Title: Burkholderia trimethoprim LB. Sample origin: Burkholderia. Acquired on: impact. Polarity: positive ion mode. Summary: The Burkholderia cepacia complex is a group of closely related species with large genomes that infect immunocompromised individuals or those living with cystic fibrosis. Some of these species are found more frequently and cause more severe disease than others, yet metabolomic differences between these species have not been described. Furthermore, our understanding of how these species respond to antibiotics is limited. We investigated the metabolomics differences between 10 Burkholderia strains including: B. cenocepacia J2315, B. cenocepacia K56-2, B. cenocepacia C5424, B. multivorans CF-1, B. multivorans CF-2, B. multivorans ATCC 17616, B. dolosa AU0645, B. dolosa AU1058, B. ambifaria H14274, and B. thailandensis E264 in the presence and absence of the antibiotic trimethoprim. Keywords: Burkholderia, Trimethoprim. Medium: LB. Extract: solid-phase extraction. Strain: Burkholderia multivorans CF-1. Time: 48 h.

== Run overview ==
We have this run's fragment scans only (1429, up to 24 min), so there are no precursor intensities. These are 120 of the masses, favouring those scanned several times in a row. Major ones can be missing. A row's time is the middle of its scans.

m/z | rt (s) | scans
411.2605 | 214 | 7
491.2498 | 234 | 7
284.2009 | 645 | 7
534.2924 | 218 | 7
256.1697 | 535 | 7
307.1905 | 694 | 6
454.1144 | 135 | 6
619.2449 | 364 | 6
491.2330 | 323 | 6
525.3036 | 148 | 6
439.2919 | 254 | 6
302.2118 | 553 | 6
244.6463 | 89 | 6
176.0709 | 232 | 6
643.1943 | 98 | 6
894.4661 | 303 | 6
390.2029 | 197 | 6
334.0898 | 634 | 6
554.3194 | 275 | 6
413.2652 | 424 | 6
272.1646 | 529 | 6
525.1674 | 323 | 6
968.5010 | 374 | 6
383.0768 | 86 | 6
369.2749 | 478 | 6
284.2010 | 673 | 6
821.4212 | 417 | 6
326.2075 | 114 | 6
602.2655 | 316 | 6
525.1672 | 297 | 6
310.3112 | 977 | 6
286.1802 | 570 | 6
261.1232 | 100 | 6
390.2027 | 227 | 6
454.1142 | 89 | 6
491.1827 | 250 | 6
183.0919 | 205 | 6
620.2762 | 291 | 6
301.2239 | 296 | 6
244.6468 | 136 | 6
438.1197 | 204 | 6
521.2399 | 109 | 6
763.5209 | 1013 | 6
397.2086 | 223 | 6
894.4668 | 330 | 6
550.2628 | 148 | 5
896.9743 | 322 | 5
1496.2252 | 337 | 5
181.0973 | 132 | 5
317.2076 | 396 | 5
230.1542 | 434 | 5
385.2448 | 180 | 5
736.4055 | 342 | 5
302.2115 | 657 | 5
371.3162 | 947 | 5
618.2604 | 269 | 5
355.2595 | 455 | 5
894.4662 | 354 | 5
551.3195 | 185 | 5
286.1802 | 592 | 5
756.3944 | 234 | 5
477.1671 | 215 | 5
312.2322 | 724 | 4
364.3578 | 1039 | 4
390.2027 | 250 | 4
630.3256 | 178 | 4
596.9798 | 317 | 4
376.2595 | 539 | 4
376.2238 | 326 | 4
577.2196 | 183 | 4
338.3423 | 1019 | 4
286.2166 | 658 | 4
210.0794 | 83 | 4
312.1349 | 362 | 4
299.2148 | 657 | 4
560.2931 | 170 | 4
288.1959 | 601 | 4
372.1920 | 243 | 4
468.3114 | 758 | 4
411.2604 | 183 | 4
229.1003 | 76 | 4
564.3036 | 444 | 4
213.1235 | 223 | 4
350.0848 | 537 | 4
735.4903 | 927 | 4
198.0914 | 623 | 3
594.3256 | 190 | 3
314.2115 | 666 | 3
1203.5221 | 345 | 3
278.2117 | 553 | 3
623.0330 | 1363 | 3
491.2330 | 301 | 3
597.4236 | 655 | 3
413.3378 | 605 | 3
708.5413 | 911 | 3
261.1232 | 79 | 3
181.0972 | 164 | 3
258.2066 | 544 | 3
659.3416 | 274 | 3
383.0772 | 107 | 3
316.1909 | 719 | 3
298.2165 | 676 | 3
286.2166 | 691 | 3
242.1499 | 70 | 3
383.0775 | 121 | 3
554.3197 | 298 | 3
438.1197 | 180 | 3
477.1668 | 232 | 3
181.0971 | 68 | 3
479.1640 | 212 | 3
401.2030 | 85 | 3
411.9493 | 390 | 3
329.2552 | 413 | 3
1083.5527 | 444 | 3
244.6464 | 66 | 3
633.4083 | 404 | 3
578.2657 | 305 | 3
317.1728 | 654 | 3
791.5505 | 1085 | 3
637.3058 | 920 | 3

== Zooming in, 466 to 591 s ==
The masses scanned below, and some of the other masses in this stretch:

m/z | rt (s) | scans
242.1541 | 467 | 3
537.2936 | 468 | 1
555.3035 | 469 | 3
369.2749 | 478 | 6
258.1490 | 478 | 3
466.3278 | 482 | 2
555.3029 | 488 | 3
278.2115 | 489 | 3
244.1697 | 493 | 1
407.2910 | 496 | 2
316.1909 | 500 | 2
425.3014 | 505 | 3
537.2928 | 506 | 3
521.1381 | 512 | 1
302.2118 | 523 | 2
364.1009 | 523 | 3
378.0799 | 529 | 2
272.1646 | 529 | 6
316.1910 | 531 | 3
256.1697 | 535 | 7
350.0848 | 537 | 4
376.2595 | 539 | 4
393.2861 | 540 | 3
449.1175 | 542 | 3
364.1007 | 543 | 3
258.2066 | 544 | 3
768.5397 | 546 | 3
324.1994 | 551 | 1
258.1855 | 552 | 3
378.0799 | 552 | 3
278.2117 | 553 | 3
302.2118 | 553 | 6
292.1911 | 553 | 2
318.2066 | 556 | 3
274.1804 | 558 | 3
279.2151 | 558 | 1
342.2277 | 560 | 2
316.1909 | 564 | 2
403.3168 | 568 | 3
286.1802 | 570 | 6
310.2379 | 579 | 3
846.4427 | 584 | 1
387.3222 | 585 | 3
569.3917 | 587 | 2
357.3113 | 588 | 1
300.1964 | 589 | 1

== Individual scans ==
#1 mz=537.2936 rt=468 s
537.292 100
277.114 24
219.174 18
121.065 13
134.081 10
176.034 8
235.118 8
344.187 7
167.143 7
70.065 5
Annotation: Small ions: 167.143 C11H19O+, 134.081 C5H12NO3+, 121.065 C8H9O+, 70.065 C4H8N+. Possible markers: 70.065 (proline immonium). No confident formula. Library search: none.

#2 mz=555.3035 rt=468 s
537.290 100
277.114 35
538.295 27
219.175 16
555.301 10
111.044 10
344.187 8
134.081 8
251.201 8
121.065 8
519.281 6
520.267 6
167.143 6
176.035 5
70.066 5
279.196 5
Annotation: Small ions: 167.143 C11H19O+, 134.081 C5H12NO3+, 121.065 C8H9O+, 111.044 C6H7O2+. Candidate ion formulas, none certain: C26H43N4O9+, score 0.27. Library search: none.

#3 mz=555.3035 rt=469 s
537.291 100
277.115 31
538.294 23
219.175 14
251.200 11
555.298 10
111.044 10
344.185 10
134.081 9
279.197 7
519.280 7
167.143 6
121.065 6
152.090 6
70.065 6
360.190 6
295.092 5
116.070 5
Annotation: Small ions: 134.081 C5H12NO3+, 121.065 C8H9O+, 116.070 C5H10NO2+, 70.065 C4H8N+. Candidate ion formulas, none certain: C26H43N4O9+, score 0.27. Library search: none.

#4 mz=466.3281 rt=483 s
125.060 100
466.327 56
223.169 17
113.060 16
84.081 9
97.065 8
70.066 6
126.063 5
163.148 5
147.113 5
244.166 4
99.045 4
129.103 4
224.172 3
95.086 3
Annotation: Candidate ion formulas, none certain: C25H44N3O5+, score 0.78. If right, neutral C25H43N3O5, [M+H]+. Assuming C25H44N3O5+: fragment formulas: 244.166 C11H22N3O3+, 223.169 C14H23O2+, 163.148 C12H19+, 147.113 C6H15N2O2+, 125.060 C7H9O2+, 113.060 C6H9O2+, 97.065 C6H9O+, 84.081 C5H10N+, 70.066 C4H8N+. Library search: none.

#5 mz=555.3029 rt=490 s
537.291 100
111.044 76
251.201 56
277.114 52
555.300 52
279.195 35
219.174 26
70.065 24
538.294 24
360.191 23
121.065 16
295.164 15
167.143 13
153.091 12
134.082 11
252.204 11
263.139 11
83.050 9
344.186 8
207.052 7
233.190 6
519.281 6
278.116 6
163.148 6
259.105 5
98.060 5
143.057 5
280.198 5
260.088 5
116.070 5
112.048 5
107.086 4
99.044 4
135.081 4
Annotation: Precursor loses H2O to 537.291. Candidate ion formulas, none certain: C26H43N4O9+, score 0.67. If right, neutral C26H42N4O9, [M+H]+. Assuming C26H43N4O9+: assigned product ions: 537.291 C26H41N4O8+, 519.281 C26H39N4O7+, 360.191 C19H26N3O4+, 344.186 C20H26NO4+, 295.164 C15H23N2O4+, 279.195 C17H27O3+, 277.114 C9H17N4O6+, 263.139 C14H19N2O3+, 260.088 C9H14N3O6+, 251.201 C16H27O2+, 233.190 C16H25O+, 219.174 C15H23O+, 207.052 C8H7N4O3+, 167.143 C11H19O+, 163.148 C12H19+, 153.091 C9H13O2+, 143.057 C4H7N4O2+, 134.082 C5H12NO3+, 121.065 C8H9O+, 116.070 C5H10NO2+, 111.044 C6H7O2+, 107.086 C8H11+, 99.044 C5H7O2+, 98.060 C5H8NO+, 83.050 C5H7O+, 70.065 C4H8N+. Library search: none.

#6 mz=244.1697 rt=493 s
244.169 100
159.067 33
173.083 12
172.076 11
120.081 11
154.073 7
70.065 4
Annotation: [M+H]+ of C16H21NO; probably HHQ, CCCCCCCc1cc(=O)c2ccccc2[nH]1 or a near isomer. Class: Quinolines and derivatives.
Peaks: 70.065 = C4H8N+; 120.081 = C8H10N+; 159.067 = C10H9NO+•; 172.076 = C11H10NO+ (C5H12 lost); 173.083 = C11H11NO+•; 244.169 = C16H22NO+ precursor
Structure candidates for C16H21NO [M+H]+, most likely first: HHQ, CCCCCCCc1cc(=O)c2ccccc2[nH]1 0.41; 2-(5-methylhexyl)-1H-quinolin-4-one, CC(C)CCCCc1cc(=O)c2ccccc2[nH]1 0.05; none of these 0.54

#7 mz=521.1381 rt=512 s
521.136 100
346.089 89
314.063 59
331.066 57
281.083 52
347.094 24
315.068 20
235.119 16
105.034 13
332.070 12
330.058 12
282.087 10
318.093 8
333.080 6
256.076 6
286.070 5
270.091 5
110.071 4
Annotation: Candidate ion formulas, none certain: C21H26N2NaO12+, score 0.15. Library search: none.

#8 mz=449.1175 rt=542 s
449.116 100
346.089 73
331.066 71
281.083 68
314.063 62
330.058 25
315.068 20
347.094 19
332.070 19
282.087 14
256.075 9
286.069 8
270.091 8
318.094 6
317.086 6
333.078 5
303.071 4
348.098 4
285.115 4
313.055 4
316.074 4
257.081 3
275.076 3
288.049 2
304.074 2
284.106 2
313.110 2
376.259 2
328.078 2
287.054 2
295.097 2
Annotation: Ion formula probably C24H21N2O5S+.
Peaks: 256.075 = C18H10NO+; 270.091 = C19H12NO+; 286.069 = C19H12NS+; 314.063 = C20H12NOS+; 318.094 = C20H16NOS+; 330.058 = C20H12NO2S+; 331.066 = C20H13NO2S+•; 333.078 = C17H17O5S+; 346.089 = C21H16NO2S+; 449.116 = C24H21N2O5S+ precursor

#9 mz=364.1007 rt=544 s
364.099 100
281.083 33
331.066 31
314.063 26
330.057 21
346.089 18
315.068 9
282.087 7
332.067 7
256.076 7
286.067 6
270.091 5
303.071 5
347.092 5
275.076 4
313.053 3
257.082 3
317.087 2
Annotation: C21H18NO3S+; most likely C21H17NO3S as [M+H]+. No structure assigned.
Peaks: 256.076 = C18H10NO+; 270.091 = C19H12NO+ (C2H6O2S lost); 275.076 = C18H13NS+•; 281.083 = C20H11NO+•; 286.067 = C16H14O3S+•; 303.071 = C19H13NOS+•; 314.063 = C20H12NOS+; 330.057 = C20H12NO2S+; 331.066 = C20H13NO2S+•; 346.089 = C21H16NO2S+ (H2O lost); 364.099 = C21H18NO3S+ precursor

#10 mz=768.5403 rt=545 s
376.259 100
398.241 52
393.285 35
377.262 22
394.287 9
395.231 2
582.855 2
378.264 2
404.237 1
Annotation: [2M+NH4]+ of C21H33N3O3; best candidate, uncertain: CC(C)(C)C(=O)Nc1cc(NC(=O)C(C)(C)C)cc(NC(=O)C(C)(C)C)c1. This ion alone may not settle the call.
Peaks: 376.259 = C21H34N3O3+; 398.241 = C18H32N5O5+

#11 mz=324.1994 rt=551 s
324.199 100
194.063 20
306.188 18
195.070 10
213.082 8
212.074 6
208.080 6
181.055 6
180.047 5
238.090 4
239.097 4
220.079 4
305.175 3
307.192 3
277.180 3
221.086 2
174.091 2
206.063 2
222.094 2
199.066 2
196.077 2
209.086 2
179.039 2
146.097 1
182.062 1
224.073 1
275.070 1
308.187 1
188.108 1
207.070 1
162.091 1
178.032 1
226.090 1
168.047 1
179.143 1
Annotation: Ion formula probably C18H30NO2S+.
Peaks: 146.097 = C10H12N+; 162.091 = C10H12NO+; 168.047 = C8H10NOS+; 174.091 = C11H12NO+; 178.032 = C9H8NOS+; 179.143 = C12H19O+; 180.047 = C9H10NOS+; 181.055 = C9H11NOS+•; 194.063 = C10H12NOS+; 208.080 = C11H14NOS+; 212.074 = C10H14NO2S+; 213.082 = C10H15NO2S+•; 221.086 = C12H15NOS+•; 222.094 = C12H16NOS+; 224.073 = C11H14NO2S+; 226.090 = C11H16NO2S+ (C7H14 lost); 238.090 = C12H16NO2S+ (C6H14 lost); 239.097 = C12H17NO2S+•; 306.188 = C18H28NOS+ (H2O lost); 324.199 = C18H30NO2S+ precursor

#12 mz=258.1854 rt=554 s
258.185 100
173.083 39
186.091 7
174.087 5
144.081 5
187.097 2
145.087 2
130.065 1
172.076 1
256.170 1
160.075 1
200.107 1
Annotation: [M+H]+ of C17H23NO, probably HMHQ, CCCCCCCc1[nH]c2ccccc2c(=O)c1C. Class: Quinolines and derivatives.
Peaks: 144.081 = C10H10N+; 173.083 = C11H11NO+•; 186.091 = C12H12NO+ (piece *CCc1[nH]c2ccccc2c(=O)c1C); 258.185 = C17H24NO+ precursor
Structure candidates for C17H23NO [M+H]+, most likely first: HMHQ, CCCCCCCc1[nH]c2ccccc2c(=O)c1C 0.83; none of these 0.17

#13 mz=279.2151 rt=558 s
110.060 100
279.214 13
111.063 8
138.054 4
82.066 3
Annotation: Ion formula probably C17H28NO2+. What was isolated is the M+1 isotope of that ion.

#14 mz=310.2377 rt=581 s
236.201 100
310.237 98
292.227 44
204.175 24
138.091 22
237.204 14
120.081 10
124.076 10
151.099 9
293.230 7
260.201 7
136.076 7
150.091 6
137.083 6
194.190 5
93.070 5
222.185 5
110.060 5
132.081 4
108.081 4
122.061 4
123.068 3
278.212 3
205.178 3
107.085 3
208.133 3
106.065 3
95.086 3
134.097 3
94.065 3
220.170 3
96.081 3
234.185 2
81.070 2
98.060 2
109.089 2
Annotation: The ion is C18H32NO3+.
Peaks: 93.070 = C7H9+; 110.060 = C6H8NO+; 120.081 = C8H10N+; 124.076 = C7H10NO+; 132.081 = C9H10N+; 136.076 = C8H10NO+; 138.091 = C8H12NO+; 150.091 = C9H12NO+; 194.190 = C13H24N+; 204.175 = C14H22N+; 222.185 = C14H24NO+ (C4H8O2 lost); 236.201 = C15H26NO+ (C3H6O2 lost); 260.201 = C17H26NO+; 292.227 = C18H30NO2+ (H2O lost); 310.237 = C18H32NO3+ precursor

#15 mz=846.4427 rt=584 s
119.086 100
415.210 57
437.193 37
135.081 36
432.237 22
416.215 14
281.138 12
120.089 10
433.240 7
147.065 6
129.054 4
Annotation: Ion formula probably C48H64NO12+. This ion alone may not settle the call.
Peaks: 119.086 = C9H11+; 135.081 = C9H11O+; 147.065 = C6H11O4+; 281.138 = C15H21O5+; 415.210 = C24H31O6+; 432.237 = C24H34NO6+

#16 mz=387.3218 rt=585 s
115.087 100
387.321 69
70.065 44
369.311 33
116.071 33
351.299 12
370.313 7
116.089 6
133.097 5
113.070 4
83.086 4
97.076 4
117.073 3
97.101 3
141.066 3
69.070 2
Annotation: C21H42N2O4, [M+H]+: 3-hydroxyhexadecanoyl ornithine or an isomer (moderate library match). CCCCCCCCCCCCCC(O)CC(=O)NC(CCCN)C(=O)O The spectrum does not separate it from (3-hydroxypentadecanoyl)lysine.
Peaks: 69.070 = C5H9+; 70.065 = C4H8N+; 83.086 = C6H11+; 97.101 = C7H13+; 113.070 = C5H9N2O+; 115.087 = C5H11N2O+; 116.071 = C5H10NO2+; 133.097 = C5H13N2O2+; 351.299 = C21H39N2O2+ (2 H2O lost); 369.311 = C21H41N2O3+ (H2O lost); 387.321 = C21H43N2O4+ precursor

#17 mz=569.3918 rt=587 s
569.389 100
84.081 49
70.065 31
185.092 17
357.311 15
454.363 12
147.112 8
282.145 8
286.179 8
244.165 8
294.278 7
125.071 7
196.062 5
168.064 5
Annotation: C29H53N4O7+; most likely C29H52N4O7 as [M+H]+. No structure assigned. Class: Polypeptides.
Peaks: 70.065 = C4H8N+; 84.081 = C5H10N+; 125.071 = C6H9N2O+; 147.112 = C6H15N2O2+; 185.092 = C8H13N2O3+; 244.165 = C11H22N3O3+; 282.145 = C13H20N3O4+; 286.179 = C16H22N4O+•; 357.311 = C20H41N2O3+; 454.363 = C25H48N3O4+; 569.389 = C29H53N4O7+ precursor

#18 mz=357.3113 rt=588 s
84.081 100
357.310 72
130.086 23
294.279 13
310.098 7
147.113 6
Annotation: C20H41N2O3+; most likely C20H40N2O3 as [M+H]+. No structure assigned. Class: Carboxylic acids and derivatives.
Peaks: 84.081 = C5H10N+; 130.086 = C6H12NO2+; 147.113 = C6H15N2O2+; 294.279 = C19H36NO+ (CH5NO2 lost); 357.310 = C20H41N2O3+ precursor
Structure candidates for C20H40N2O3 [M+H]+, most likely first: N6-myristoyl lysine, CCCCCCCCCCCCCC(=O)NCCCCC(N)C(=O)O 0.13; Lys-C14:0, CCCCCCCCCCCCCC(=O)NC(CCCCN)C(=O)O 0.13; none of these 0.74

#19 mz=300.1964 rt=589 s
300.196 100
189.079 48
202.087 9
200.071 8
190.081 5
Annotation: C19H26NO2+; most likely C19H25NO2 as [M+H]+. No structure assigned. Class: Quinolines and derivatives.
Peaks: 189.079 = C11H11NO2+•; 200.071 = C12H10NO2+; 300.196 = C19H26NO2+ precursor
Structure candidates for C19H25NO2 [M+H]+, most likely first: 1-hydroxy-3-methyl-2-[(E)-non-2-enyl]quinolin-4-one, CCCCCCC=CCc1c(C)c(=O)c2ccccc2n1O 0.43; CCCCCCC=CCc1[nH]c2cccc(O)c2c(=O)c1C (in silico) 0.08; none of these 0.49

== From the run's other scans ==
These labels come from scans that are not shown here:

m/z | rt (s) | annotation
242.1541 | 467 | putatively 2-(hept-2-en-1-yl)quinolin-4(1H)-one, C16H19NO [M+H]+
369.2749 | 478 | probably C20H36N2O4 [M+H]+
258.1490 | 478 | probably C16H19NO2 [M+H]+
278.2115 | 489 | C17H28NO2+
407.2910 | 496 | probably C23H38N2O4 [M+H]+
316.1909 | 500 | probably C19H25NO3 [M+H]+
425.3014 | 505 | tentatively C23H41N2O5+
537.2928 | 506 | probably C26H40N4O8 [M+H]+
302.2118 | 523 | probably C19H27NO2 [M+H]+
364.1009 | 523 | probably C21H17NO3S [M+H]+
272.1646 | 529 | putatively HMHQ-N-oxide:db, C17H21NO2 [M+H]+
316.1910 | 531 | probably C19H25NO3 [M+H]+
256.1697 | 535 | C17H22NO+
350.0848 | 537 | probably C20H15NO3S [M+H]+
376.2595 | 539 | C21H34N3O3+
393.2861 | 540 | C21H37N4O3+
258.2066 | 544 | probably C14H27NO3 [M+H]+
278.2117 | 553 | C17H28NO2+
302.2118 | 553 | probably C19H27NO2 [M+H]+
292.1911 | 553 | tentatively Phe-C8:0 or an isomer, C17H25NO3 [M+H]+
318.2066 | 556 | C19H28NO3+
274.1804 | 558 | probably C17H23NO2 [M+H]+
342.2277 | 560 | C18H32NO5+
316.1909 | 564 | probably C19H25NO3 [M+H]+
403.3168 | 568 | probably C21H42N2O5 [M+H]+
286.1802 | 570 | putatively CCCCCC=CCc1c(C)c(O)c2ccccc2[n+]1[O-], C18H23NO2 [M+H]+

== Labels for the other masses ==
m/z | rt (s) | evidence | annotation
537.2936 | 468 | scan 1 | unlabelled
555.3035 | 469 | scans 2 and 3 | unlabelled
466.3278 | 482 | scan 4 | unlabelled
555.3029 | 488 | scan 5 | unlabelled
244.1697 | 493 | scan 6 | likely HHQ or an isomer, C16H21NO [M+H]+
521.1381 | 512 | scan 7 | unlabelled
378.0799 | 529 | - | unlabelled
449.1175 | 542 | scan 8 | tentatively C24H21N2O5S+
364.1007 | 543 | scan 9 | probably C21H17NO3S [M+H]+
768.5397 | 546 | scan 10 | tentatively CC(C)(C)C(=O)Nc1cc(NC(=O)C(C)(C)C)cc(NC(=O)C(C)(C)C)c1, C21H33N3O3 [2M+NH4]+, usually a lab contaminant
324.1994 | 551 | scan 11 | tentatively C18H30NO2S+
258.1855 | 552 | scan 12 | likely HMHQ, C17H23NO [M+H]+
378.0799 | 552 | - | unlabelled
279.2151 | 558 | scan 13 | perhaps an isotope peak of C17H28NO2+
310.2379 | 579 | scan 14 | C18H32NO3+
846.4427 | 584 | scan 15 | tentatively C48H64NO12+
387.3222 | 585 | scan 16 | tentatively 3-hydroxyhexadecanoyl ornithine or an isomer, C21H42N2O4 [M+H]+
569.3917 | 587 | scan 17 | probably C29H52N4O7 [M+H]+
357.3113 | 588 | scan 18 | probably C20H40N2O3 [M+H]+
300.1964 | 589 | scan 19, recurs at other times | probably C19H25NO2 [M+H]+ (perhaps background, or a peak's tail)